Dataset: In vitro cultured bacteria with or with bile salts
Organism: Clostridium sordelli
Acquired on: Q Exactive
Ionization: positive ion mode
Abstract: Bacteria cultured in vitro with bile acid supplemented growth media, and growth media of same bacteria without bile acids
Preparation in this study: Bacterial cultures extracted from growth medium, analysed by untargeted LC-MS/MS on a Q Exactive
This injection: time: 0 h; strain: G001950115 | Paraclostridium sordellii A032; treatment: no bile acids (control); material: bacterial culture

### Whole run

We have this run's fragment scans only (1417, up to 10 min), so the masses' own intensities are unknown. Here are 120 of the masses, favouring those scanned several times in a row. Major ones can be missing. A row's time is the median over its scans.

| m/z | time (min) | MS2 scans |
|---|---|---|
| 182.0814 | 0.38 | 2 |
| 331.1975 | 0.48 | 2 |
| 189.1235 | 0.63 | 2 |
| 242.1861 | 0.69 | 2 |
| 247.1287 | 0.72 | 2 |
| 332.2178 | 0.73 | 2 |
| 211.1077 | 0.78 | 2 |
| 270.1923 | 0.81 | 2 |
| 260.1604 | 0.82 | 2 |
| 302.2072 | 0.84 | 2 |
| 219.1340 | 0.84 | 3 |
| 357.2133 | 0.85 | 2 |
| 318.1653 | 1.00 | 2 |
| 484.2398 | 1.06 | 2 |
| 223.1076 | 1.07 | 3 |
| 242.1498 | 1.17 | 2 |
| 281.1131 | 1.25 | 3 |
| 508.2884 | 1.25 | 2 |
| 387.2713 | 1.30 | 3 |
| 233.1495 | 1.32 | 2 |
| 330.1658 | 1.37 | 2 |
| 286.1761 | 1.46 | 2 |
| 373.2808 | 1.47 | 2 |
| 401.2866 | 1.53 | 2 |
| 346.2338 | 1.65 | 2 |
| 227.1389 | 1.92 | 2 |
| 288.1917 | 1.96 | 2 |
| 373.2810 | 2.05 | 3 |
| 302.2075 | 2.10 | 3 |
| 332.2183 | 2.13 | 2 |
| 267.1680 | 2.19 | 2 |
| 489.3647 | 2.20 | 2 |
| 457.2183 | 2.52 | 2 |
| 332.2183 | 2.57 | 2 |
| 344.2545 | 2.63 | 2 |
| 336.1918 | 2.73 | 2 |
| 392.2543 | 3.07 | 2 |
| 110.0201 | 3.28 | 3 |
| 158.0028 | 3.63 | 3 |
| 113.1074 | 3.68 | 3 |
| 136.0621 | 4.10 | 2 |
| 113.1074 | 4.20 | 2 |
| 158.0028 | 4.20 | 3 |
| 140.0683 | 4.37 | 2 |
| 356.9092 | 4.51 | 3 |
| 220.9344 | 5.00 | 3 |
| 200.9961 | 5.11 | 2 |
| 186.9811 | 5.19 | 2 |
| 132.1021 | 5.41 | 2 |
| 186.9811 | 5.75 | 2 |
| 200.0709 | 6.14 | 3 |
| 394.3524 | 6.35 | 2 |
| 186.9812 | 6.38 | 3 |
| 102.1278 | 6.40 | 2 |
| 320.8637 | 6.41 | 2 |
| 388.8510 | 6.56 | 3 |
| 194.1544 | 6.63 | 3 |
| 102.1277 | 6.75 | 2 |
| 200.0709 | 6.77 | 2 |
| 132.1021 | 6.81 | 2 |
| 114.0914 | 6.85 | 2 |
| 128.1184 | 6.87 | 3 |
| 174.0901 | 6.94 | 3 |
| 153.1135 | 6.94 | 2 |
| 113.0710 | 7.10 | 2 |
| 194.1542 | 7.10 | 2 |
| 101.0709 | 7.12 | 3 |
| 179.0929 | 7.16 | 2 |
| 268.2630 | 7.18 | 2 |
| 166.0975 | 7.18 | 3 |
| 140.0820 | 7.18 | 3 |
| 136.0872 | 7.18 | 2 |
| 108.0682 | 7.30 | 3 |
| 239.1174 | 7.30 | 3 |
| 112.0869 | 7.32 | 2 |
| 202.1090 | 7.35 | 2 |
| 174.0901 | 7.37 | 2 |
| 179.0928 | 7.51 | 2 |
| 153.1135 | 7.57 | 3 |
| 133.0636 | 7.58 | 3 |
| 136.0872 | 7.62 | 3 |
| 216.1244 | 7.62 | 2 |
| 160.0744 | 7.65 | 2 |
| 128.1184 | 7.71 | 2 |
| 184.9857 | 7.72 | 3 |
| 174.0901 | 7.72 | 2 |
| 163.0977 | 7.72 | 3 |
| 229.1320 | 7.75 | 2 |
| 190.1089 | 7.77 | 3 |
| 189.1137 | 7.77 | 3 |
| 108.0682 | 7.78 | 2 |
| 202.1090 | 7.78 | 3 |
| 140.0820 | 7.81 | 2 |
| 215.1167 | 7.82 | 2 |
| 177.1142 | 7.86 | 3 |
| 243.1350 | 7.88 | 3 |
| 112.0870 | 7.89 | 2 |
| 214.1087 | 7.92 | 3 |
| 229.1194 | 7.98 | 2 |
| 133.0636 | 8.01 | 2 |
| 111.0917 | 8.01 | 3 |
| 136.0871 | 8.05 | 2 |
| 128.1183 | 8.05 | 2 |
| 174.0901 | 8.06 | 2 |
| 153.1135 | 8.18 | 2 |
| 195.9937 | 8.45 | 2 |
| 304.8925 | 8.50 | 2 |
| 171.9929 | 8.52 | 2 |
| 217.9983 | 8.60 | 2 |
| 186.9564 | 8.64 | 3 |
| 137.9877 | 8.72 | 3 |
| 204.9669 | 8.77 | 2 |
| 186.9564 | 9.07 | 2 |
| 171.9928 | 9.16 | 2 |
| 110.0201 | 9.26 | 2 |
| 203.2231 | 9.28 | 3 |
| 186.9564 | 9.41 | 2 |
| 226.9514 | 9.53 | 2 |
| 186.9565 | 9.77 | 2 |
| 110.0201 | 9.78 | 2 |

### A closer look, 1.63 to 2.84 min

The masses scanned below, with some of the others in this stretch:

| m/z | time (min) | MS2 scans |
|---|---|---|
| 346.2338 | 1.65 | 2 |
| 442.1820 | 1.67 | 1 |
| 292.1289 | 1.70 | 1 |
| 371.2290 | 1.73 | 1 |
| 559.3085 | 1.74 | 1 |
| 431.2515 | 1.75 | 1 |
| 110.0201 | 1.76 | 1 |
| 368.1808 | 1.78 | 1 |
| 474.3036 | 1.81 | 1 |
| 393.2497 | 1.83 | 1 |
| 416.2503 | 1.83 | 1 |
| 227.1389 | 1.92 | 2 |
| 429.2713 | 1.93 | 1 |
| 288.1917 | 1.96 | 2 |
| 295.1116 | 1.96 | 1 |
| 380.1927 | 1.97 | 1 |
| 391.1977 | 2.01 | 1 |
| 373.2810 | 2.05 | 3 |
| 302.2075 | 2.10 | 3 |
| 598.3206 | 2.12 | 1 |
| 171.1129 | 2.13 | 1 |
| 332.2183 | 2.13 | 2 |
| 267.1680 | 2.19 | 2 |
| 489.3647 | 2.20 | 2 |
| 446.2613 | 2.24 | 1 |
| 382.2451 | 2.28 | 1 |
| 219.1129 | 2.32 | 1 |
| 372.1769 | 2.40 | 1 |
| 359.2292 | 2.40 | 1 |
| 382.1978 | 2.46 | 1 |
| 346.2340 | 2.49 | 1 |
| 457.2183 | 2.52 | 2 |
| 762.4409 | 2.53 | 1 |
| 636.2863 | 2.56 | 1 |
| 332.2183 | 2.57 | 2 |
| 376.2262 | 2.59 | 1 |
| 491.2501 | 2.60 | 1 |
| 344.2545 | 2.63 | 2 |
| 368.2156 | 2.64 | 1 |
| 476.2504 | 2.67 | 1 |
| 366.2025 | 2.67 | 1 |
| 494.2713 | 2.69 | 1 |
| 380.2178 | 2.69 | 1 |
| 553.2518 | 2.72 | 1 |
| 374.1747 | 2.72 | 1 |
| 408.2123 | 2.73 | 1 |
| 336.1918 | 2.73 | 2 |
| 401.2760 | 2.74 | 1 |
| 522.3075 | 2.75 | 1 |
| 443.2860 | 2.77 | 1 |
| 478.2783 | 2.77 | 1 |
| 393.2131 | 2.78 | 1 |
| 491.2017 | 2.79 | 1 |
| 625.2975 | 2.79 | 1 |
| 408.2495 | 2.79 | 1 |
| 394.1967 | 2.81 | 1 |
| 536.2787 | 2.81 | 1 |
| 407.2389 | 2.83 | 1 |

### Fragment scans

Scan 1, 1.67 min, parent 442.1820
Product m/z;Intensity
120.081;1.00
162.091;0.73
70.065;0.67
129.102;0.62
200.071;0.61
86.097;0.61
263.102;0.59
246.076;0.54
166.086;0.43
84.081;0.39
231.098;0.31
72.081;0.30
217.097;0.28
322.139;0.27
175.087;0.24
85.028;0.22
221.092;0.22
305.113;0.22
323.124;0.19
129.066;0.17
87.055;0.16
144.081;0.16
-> Assigned product ions: 162.091 C10H12NO+, 120.081 C8H10N+, 70.065 C4H8N+. Likely formula C19H27N3O9 ([M+H]+, ion C19H28N3O9+). (p = 0.85).
Chance of each structure for C19H27N3O9 [M+H]+: 10% NC(CC(=O)NC1OC(CO)C(O)C(O)C1O)C(=O)NC(Cc1ccccc1)C(=O)O (in silico); 3% NC(=O)CC(N)C(=O)NC(Cc1ccccc1)C(=O)OC1OC(CO)C(O)C(O)C1O (in silico); 87% something else

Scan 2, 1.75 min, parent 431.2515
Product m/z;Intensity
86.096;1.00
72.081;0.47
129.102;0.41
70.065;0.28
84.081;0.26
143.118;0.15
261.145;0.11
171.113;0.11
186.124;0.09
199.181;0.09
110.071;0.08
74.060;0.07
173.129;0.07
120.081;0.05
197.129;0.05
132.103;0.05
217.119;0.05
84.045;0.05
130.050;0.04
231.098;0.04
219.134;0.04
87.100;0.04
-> Assigned product ions: 129.102 C6H13N2O+, 86.096 C5H12N+, 72.081 C4H10N+. [M+H]+ of C19H34N4O7; a weak lead is CCC(C)C(N)C(=O)NC(C)C(=O)NC(C(=O)NC(CCC(=O)O)C(=O)O)C(C)C or something close to it. (p = 0.51)

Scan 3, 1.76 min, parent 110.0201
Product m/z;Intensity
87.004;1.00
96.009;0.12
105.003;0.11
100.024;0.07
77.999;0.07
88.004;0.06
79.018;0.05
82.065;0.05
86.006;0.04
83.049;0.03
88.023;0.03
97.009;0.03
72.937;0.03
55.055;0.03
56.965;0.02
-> Reads as inorganic or metal-containing ion. (p = 0.91)

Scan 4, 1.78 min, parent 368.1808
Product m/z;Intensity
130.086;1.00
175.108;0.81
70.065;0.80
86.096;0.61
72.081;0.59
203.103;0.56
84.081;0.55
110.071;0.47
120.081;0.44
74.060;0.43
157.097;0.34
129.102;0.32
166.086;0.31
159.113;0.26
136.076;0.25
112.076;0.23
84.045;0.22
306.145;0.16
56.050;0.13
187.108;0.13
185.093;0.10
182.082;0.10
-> Assigned ions: 175.108 C7H15N2O3+, 130.086 C6H12NO2+, 70.065 C4H8N+. [M+H]+ of C17H25N3O6; a weak lead is Thr-Thr-Phe, CC(O)C(N)C(=O)NC(C(=O)NC(Cc1ccccc1)C(=O)O)C(C)O or something close to it. (p = 0.67)

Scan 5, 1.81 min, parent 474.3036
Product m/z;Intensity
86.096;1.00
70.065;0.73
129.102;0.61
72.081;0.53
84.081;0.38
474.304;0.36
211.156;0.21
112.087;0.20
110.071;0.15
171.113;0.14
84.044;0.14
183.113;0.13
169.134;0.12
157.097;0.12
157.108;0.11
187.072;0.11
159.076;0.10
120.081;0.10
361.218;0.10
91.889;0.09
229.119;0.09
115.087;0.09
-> Fragments: 129.102 C6H13N2O+, 86.096 C5H12N+, 70.065 C4H8N+. Best ion formula, uncertain: C20H40N7O6+. (p = 0.51)

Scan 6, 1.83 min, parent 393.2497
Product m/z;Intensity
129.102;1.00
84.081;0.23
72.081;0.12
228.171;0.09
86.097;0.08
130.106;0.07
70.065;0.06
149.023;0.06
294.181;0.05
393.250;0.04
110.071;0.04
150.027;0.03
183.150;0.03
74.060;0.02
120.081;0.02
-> Fragment formulas: 129.102 C6H13N2O+, 84.081 C5H10N+, 72.081 C4H10N+. [M+H]+ of C20H32N4O4; a weak lead is Val-Lys-Phe, CC(C)C(N)C(=O)NC(CCCCN)C(=O)NC(Cc1ccccc1)C(=O)O or something close to it. (p = 0.61) Class: Polypeptides.

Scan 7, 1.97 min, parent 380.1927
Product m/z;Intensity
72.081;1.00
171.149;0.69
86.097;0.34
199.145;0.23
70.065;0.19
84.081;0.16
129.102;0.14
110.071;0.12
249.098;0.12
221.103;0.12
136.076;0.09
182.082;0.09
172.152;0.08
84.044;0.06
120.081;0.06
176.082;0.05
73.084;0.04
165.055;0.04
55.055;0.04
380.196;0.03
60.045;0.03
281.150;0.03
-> Assigned product ions: 199.145 C10H19N2O2+, 171.149 C9H19N2O+, 86.097 C5H12N+, 72.081 C4H10N+. Best ion formula, uncertain: C17H26N5O5+. (p = 0.74)

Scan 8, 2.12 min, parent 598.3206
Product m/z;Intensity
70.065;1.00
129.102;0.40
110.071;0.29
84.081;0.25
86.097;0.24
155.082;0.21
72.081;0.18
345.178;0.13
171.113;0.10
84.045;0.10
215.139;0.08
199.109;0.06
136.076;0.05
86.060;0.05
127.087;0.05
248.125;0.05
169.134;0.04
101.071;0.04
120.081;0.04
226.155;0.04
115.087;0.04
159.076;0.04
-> Best ion formula, uncertain: C26H44N7O9+. The call may need more than this one scan. (p = 0.59)

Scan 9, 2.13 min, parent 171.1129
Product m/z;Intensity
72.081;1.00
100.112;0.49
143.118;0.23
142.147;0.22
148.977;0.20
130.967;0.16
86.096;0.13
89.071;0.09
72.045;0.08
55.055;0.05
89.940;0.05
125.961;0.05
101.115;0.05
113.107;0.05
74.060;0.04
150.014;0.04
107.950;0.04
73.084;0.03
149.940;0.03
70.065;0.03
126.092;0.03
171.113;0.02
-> Losses from the precursor: CO to 143.118. Peaks explained: 143.118 C7H15N2O+, 100.112 C6H14N+, 89.071 C3H9N2O+, 86.096 C5H12N+, 72.081 C4H10N+, 72.045 C3H6NO+. Likely formula C8H14N2O2 ([M+H]+, ion C8H15N2O2+). (p = 0.88).
Chance of each structure for C8H14N2O2 [M+H]+: 24% 2-methyl-5-propan-2-yl-2,5-dihydropyrazine-3,6-diol, CC1N=C(O)C(C(C)C)N=C1O; 7% 3-methyl-6-propylpiperazine-2,5-dione, CCCC1NC(=O)C(C)NC1=O; 3% 2-(2-hydroxyethyl)-4-propyl-1,4-dihydroimidazol-5-one, CCCC1N=C(CCO)NC1=O; 66% something else

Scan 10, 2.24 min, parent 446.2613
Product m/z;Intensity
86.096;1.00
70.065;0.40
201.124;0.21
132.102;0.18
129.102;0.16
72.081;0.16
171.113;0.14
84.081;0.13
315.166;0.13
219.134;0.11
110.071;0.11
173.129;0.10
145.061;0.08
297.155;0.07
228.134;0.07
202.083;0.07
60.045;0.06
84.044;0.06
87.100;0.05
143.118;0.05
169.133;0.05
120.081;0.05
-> Assigned product ions: 201.124 C9H17N2O3+, 132.102 C6H14NO2+, 86.096 C5H12N+, 70.065 C4H8N+. Likely formula C19H35N5O7 ([M+H]+, ion C19H36N5O7+). (p = 0.77)

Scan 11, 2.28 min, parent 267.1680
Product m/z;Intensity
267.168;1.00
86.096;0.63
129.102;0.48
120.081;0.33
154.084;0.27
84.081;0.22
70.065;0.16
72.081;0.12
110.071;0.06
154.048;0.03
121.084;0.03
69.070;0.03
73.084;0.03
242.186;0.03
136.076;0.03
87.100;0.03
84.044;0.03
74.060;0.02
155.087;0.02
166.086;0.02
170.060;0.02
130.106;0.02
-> Assigned ions: 154.084 C6H13NNaO2+, 129.102 C6H13N2O+, 120.081 C8H10N+, 86.096 C5H12N+, 84.081 C5H10N+, 70.065 C4H8N+. Likely formula C12H24N2O3 ([M+Na]+, ion C12H24N2NaO3+). (p = 0.95). Class: Carboxylic acids and derivatives.
Chance of each structure for C12H24N2O3 [M+Na]+: 6% Isoleucylisoleucine, CCC(C)C(N)C(=O)NC(C(=O)O)C(C)CC; 4% H-Ile-Leu-OH, CCC(C)C(N)C(=O)NC(CC(C)C)C(=O)O; 4% Leucylleucine, CC(C)CC(N)C(=O)NC(CC(C)C)C(=O)O; 86% something else

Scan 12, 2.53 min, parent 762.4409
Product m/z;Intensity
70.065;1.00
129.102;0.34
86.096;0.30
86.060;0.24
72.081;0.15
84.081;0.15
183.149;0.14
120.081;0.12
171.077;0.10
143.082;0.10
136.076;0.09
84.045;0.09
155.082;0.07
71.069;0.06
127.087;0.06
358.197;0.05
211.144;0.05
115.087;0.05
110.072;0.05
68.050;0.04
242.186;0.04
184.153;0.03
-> Peaks explained: 129.102 C6H13N2O+, 70.065 C4H8N+. Best ion formula, uncertain: C37H60N7O10+. (p = 0.78)

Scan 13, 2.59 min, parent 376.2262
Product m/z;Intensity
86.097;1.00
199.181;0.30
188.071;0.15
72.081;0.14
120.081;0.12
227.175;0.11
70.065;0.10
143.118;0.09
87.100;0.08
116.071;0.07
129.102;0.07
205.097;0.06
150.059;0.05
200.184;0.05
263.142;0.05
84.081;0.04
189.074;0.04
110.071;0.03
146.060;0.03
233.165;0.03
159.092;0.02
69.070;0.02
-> Assigned product ions: 227.175 C12H23N2O2+, 199.181 C11H23N2O+, 188.071 C11H10NO2+, 120.081 C8H10N+, 86.097 C5H12N+, 72.081 C4H10N+. [M+H]+ of C17H33N3O4S; a weak lead is Leu-Ile-Met, CCC(C)C(NC(=O)C(N)CC(C)C)C(=O)NC(CCSC)C(=O)O or something close to it. (p = 0.52)

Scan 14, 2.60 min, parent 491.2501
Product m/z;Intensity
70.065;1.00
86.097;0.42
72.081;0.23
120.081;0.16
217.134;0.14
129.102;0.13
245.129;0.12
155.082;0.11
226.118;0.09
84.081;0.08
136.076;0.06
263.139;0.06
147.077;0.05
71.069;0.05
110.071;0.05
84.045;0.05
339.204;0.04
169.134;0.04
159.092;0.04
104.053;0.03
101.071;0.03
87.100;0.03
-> Assigned product ions: 86.097 C5H12N+, 70.065 C4H8N+. Best ion formula, uncertain: C24H35N4O7+. (p = 0.67)

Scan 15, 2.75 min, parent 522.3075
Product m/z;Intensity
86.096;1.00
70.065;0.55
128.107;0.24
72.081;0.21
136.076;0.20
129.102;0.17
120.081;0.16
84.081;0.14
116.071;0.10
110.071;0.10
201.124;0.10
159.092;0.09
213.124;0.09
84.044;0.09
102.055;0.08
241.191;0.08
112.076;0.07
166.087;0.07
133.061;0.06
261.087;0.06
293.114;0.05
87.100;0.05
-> Low-mass fragments fit 136.076 C8H10NO+, 128.107 C7H14NO+, 86.096 C5H12N+, 72.081 C4H10N+, 70.065 C4H8N+. Commonly read as 136.076 (tyrosine immonium), 86.096 (leucine or isoleucine immonium), 70.065 (proline immonium), though other structures fit. Tentative formulas, best first: C29H40N5O4+, score 0.24.

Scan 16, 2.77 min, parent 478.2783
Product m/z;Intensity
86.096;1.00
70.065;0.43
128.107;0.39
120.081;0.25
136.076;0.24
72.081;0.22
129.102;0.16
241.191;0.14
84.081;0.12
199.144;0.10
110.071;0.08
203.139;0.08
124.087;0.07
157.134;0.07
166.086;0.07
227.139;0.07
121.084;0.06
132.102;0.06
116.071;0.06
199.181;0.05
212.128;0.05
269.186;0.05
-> Low-mass fragments fit 136.076 C8H10NO+, 128.107 C7H14NO+, 120.081 C8H10N+, 86.096 C5H12N+, 70.065 C4H8N+. Commonly read as 136.076 (tyrosine immonium), 120.081 (phenylalanine immonium), 86.096 (leucine or isoleucine immonium), though other structures fit.

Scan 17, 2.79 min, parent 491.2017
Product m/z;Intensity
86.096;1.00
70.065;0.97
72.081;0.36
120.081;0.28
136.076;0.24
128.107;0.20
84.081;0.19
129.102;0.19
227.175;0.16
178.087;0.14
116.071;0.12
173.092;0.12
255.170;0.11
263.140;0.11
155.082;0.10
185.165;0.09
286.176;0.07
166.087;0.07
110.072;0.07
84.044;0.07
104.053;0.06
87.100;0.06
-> Low-mass fragments fit 136.076 C8H10NO+, 120.081 C8H10N+, 86.096 C5H12N+, 72.081 C4H10N+, 70.065 C4H8N+. Commonly read as 136.076 (tyrosine immonium), 120.081 (phenylalanine immonium), 86.096 (leucine or isoleucine immonium), though other structures fit. Tentative formulas, best first: C24H31N2O9+, score 0.24.

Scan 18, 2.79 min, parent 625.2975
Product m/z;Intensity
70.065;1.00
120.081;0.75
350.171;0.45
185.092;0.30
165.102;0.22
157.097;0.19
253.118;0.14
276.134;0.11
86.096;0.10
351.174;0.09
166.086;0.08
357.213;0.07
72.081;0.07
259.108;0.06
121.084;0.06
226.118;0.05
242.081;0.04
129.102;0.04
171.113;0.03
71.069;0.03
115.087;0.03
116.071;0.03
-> Assigned product ions: 350.171 C17H24N3O5+, 120.081 C8H10N+, 70.065 C4H8N+. [M+H]+ of C31H40N6O8; a weak lead is NC(=O)CCC(NC(=O)C(N)Cc1ccccc1)C(=O)N1CCCC1C(=O)NC(CO)C(=O)NC(Cc1ccccc1)C(=O)O or something close to it. (p = 0.61) Class: Carboxylic acids and derivatives.

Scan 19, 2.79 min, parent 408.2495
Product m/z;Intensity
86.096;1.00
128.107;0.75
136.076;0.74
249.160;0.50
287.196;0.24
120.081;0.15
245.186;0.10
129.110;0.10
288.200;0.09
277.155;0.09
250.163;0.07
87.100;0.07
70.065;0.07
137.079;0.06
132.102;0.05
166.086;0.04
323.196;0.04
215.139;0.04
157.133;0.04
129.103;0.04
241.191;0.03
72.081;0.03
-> Assigned product ions: 249.160 C14H21N2O2+, 136.076 C8H10NO+, 128.107 C7H14NO+, 86.096 C5H12N+. [M+H]+ of C21H33N3O5; a weak lead is Tyr-Leu-Ile, CCC(C)C(NC(=O)C(CC(C)C)NC(=O)C(N)Cc1ccc(O)cc1)C(=O)O or something close to it. (p = 0.51)

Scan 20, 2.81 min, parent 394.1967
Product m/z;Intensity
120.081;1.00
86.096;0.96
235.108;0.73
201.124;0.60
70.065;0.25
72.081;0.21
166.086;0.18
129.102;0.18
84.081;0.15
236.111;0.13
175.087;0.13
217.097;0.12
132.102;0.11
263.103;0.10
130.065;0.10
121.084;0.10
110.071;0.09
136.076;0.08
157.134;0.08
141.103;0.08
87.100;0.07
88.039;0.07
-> Assigned product ions: 235.108 C12H15N2O3+, 120.081 C8H10N+, 86.096 C5H12N+. Likely formula C19H27N3O6 ([M+H]+, ion C19H28N3O6+). (p = 1.00).
Chance of each structure for C19H27N3O6 [M+H]+: 17% Asp-Phe-Ile, CCC(C)C(NC(=O)C(Cc1ccccc1)NC(=O)C(N)CC(=O)O)C(=O)O; 4% Asp-Ile-Phe, CCC(C)C(NC(=O)C(N)CC(=O)O)C(=O)NC(Cc1ccccc1)C(=O)O; 79% something else

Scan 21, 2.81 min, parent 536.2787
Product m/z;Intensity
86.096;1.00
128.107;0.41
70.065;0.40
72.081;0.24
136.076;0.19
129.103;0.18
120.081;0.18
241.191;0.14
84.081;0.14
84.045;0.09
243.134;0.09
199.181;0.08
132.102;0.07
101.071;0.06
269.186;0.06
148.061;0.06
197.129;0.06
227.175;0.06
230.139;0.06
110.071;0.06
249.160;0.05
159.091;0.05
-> Low-mass fragments fit 136.076 C8H10NO+, 128.107 C7H14NO+, 86.096 C5H12N+, 72.081 C4H10N+, 70.065 C4H8N+. Commonly read as 136.076 (tyrosine immonium), 86.096 (leucine or isoleucine immonium), 70.065 (proline immonium), though other structures fit. Tentative formulas, best first: C27H42N3O6S+, score 0.41.

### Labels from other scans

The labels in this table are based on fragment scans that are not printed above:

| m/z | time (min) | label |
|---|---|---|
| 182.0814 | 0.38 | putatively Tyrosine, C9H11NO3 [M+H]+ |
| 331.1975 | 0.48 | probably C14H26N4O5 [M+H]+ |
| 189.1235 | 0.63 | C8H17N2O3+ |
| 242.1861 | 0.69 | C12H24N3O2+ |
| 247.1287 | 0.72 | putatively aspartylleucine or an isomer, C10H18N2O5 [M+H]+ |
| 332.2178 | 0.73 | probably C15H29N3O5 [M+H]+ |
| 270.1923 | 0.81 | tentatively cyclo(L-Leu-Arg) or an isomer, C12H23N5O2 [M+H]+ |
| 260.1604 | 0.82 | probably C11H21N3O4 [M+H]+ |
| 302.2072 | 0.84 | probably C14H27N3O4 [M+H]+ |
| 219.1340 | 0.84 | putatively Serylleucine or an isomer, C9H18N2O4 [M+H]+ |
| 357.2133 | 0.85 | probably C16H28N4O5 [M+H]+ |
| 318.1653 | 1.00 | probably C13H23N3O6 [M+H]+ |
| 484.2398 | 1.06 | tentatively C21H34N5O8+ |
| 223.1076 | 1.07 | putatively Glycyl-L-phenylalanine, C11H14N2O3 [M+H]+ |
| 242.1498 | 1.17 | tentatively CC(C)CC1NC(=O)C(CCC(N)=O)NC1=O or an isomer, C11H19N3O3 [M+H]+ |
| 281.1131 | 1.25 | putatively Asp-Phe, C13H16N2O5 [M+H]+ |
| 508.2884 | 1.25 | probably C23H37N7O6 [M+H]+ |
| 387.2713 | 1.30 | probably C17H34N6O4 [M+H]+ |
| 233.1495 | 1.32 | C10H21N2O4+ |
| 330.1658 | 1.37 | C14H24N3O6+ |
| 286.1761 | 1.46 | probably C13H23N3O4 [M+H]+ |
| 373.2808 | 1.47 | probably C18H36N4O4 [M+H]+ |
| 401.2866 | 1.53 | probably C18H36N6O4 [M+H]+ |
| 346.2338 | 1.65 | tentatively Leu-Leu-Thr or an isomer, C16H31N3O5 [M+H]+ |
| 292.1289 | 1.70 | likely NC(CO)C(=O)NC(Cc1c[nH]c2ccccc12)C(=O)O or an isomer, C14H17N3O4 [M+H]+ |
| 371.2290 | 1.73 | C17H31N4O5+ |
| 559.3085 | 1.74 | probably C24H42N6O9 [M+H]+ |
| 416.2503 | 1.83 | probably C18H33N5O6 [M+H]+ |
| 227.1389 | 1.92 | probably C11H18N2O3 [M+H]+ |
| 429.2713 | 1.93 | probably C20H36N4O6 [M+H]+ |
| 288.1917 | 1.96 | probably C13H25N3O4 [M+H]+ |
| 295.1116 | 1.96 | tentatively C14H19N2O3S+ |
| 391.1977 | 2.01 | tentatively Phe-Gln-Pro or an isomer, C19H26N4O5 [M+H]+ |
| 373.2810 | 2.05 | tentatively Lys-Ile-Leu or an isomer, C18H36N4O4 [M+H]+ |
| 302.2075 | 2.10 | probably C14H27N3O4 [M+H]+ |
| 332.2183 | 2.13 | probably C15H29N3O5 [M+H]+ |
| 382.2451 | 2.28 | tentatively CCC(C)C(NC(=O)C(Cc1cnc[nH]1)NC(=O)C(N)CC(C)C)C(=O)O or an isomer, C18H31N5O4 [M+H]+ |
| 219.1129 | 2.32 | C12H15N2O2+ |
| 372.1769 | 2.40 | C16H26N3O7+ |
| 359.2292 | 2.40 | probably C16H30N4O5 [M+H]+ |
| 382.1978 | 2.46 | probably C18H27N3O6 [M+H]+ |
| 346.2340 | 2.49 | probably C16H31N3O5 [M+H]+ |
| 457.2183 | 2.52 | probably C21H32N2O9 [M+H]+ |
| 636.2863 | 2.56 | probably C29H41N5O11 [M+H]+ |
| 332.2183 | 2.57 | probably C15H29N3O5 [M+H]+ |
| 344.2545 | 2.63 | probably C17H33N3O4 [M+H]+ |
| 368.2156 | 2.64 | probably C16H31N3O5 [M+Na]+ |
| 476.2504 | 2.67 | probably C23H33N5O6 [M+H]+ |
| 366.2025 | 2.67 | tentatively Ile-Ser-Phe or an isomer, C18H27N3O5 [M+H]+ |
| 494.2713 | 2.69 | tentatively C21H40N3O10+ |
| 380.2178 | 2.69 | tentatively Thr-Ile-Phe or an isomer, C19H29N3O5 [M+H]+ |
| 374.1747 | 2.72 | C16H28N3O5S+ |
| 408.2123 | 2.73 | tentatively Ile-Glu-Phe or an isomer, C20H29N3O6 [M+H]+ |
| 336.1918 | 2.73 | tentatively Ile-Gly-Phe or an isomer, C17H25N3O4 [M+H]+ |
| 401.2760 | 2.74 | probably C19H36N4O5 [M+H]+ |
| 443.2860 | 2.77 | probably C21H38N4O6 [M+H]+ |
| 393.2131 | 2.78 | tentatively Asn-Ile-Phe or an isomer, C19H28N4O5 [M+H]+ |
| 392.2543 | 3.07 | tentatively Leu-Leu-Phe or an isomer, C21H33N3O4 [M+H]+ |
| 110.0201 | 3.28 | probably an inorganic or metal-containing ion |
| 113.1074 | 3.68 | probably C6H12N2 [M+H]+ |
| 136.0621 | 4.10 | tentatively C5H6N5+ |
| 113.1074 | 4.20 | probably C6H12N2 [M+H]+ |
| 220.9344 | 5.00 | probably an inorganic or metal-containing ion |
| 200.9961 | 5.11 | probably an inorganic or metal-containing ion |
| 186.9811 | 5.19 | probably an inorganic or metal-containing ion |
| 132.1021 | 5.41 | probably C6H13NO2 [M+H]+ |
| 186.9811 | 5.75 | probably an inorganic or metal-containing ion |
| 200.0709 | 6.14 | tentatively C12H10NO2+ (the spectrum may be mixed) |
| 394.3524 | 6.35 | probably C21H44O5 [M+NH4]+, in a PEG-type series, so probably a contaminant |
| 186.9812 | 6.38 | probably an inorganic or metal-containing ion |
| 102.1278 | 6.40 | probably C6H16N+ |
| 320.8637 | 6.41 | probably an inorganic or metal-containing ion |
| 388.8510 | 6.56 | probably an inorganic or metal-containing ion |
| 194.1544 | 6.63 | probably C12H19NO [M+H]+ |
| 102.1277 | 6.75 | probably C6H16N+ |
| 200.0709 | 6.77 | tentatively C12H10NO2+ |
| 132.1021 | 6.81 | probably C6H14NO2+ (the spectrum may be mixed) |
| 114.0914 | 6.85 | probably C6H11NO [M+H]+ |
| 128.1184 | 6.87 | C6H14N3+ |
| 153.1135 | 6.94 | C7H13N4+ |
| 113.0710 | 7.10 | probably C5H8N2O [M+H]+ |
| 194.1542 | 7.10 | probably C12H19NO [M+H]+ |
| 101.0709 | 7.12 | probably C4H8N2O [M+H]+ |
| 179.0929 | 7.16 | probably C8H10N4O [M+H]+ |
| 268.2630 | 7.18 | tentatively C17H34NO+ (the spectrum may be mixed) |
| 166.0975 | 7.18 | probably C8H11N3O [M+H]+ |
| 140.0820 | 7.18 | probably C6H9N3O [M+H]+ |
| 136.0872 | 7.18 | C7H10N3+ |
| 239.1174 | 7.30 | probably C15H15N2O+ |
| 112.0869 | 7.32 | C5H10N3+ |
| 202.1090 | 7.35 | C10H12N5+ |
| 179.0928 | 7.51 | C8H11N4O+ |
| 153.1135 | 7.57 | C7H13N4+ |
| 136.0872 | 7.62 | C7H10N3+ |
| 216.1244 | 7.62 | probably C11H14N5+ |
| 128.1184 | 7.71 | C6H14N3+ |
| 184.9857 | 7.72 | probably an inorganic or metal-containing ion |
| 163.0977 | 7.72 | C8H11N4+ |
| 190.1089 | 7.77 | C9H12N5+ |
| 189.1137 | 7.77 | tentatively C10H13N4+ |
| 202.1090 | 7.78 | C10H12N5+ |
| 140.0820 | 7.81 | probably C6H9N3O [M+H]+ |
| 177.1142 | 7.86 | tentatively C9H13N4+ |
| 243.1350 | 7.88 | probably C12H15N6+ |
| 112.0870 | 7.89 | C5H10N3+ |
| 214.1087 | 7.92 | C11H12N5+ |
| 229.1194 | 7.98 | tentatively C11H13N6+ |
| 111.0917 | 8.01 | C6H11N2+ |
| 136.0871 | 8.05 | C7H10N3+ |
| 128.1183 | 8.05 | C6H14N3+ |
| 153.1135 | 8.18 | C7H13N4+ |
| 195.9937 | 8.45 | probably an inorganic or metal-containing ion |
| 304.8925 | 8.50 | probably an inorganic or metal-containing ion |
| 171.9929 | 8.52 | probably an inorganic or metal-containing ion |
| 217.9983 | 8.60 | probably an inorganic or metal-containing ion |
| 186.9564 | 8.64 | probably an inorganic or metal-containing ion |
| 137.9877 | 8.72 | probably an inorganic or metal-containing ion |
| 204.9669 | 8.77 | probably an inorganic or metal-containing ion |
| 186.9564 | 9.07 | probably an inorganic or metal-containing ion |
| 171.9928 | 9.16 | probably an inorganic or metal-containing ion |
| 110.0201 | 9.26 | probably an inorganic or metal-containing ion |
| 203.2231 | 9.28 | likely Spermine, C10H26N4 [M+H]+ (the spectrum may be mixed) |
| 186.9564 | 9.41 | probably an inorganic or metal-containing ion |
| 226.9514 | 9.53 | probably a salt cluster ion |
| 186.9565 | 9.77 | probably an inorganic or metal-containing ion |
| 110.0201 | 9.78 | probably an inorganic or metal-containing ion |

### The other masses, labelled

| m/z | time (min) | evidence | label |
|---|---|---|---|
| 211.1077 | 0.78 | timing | probably [M+H-2H2O]+ of the molecule that gives 247.1287 (putatively aspartylleucine or an isomer) |
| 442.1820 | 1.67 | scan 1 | probably C19H27N3O9 [M+H]+ |
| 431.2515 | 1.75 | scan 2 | tentatively CCC(C)C(N)C(=O)NC(C)C(=O)NC(C(=O)NC(CCC(=O)O)C(=O)O)C(C)C or an isomer, C19H34N4O7 [M+H]+ |
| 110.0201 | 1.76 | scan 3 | probably an inorganic or metal-containing ion |
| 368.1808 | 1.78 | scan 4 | tentatively Thr-Thr-Phe or an isomer, C17H25N3O6 [M+H]+ |
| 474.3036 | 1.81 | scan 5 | tentatively C20H40N7O6+ |
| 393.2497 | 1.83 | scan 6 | tentatively Val-Lys-Phe or an isomer, C20H32N4O4 [M+H]+ |
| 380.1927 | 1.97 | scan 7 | tentatively C17H26N5O5+ |
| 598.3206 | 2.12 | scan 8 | tentatively C26H44N7O9+ |
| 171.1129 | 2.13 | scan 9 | probably C8H14N2O2 [M+H]+ |
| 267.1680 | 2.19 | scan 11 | probably C12H24N2O3 [M+Na]+ |
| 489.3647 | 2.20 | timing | probably [2M+H]+ of the molecule that gives 267.1680 (C12H24N2O3) |
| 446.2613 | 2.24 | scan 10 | probably C19H35N5O7 [M+H]+ |
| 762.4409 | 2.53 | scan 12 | tentatively C37H60N7O10+ |
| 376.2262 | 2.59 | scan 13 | tentatively Leu-Ile-Met or an isomer, C17H33N3O4S [M+H]+ |
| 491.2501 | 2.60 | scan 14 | tentatively C24H35N4O7+ |
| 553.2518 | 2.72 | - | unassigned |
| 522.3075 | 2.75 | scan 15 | unassigned |
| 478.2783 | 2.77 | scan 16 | unassigned |
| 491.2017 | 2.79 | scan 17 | unassigned |
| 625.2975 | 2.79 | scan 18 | tentatively NC(=O)CCC(NC(=O)C(N)Cc1ccccc1)C(=O)N1CCCC1C(=O)NC(CO)C(=O)NC(Cc1ccccc1)C(=O)O or an isomer, C31H40N6O8 [M+H]+ |
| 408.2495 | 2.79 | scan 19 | tentatively Tyr-Leu-Ile or an isomer, C21H33N3O5 [M+H]+ |
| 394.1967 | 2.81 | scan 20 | probably C19H27N3O6 [M+H]+ |
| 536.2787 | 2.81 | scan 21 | unassigned |
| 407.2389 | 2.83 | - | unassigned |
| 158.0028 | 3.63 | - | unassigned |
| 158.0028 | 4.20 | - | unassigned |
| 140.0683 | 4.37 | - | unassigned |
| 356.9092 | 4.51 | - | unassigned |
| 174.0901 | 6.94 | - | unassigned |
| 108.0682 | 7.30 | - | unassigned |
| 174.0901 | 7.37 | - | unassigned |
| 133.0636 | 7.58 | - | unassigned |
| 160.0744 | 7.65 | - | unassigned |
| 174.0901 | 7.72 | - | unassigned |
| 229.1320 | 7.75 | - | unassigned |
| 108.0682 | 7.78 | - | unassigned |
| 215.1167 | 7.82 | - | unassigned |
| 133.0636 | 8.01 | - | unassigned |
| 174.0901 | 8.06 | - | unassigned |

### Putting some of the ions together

- At 0.72 min, 2 masses probably come from one molecule, putatively aspartylleucine or an isomer (C10H18N2O5): 247.1287 [M+H]+ and 211.1077 [M+H-2H2O]+.
- At 2.19 min, 2 masses probably come from one molecule, C12H24N2O3: 267.1680 [M+Na]+ and 489.3647 [2M+H]+.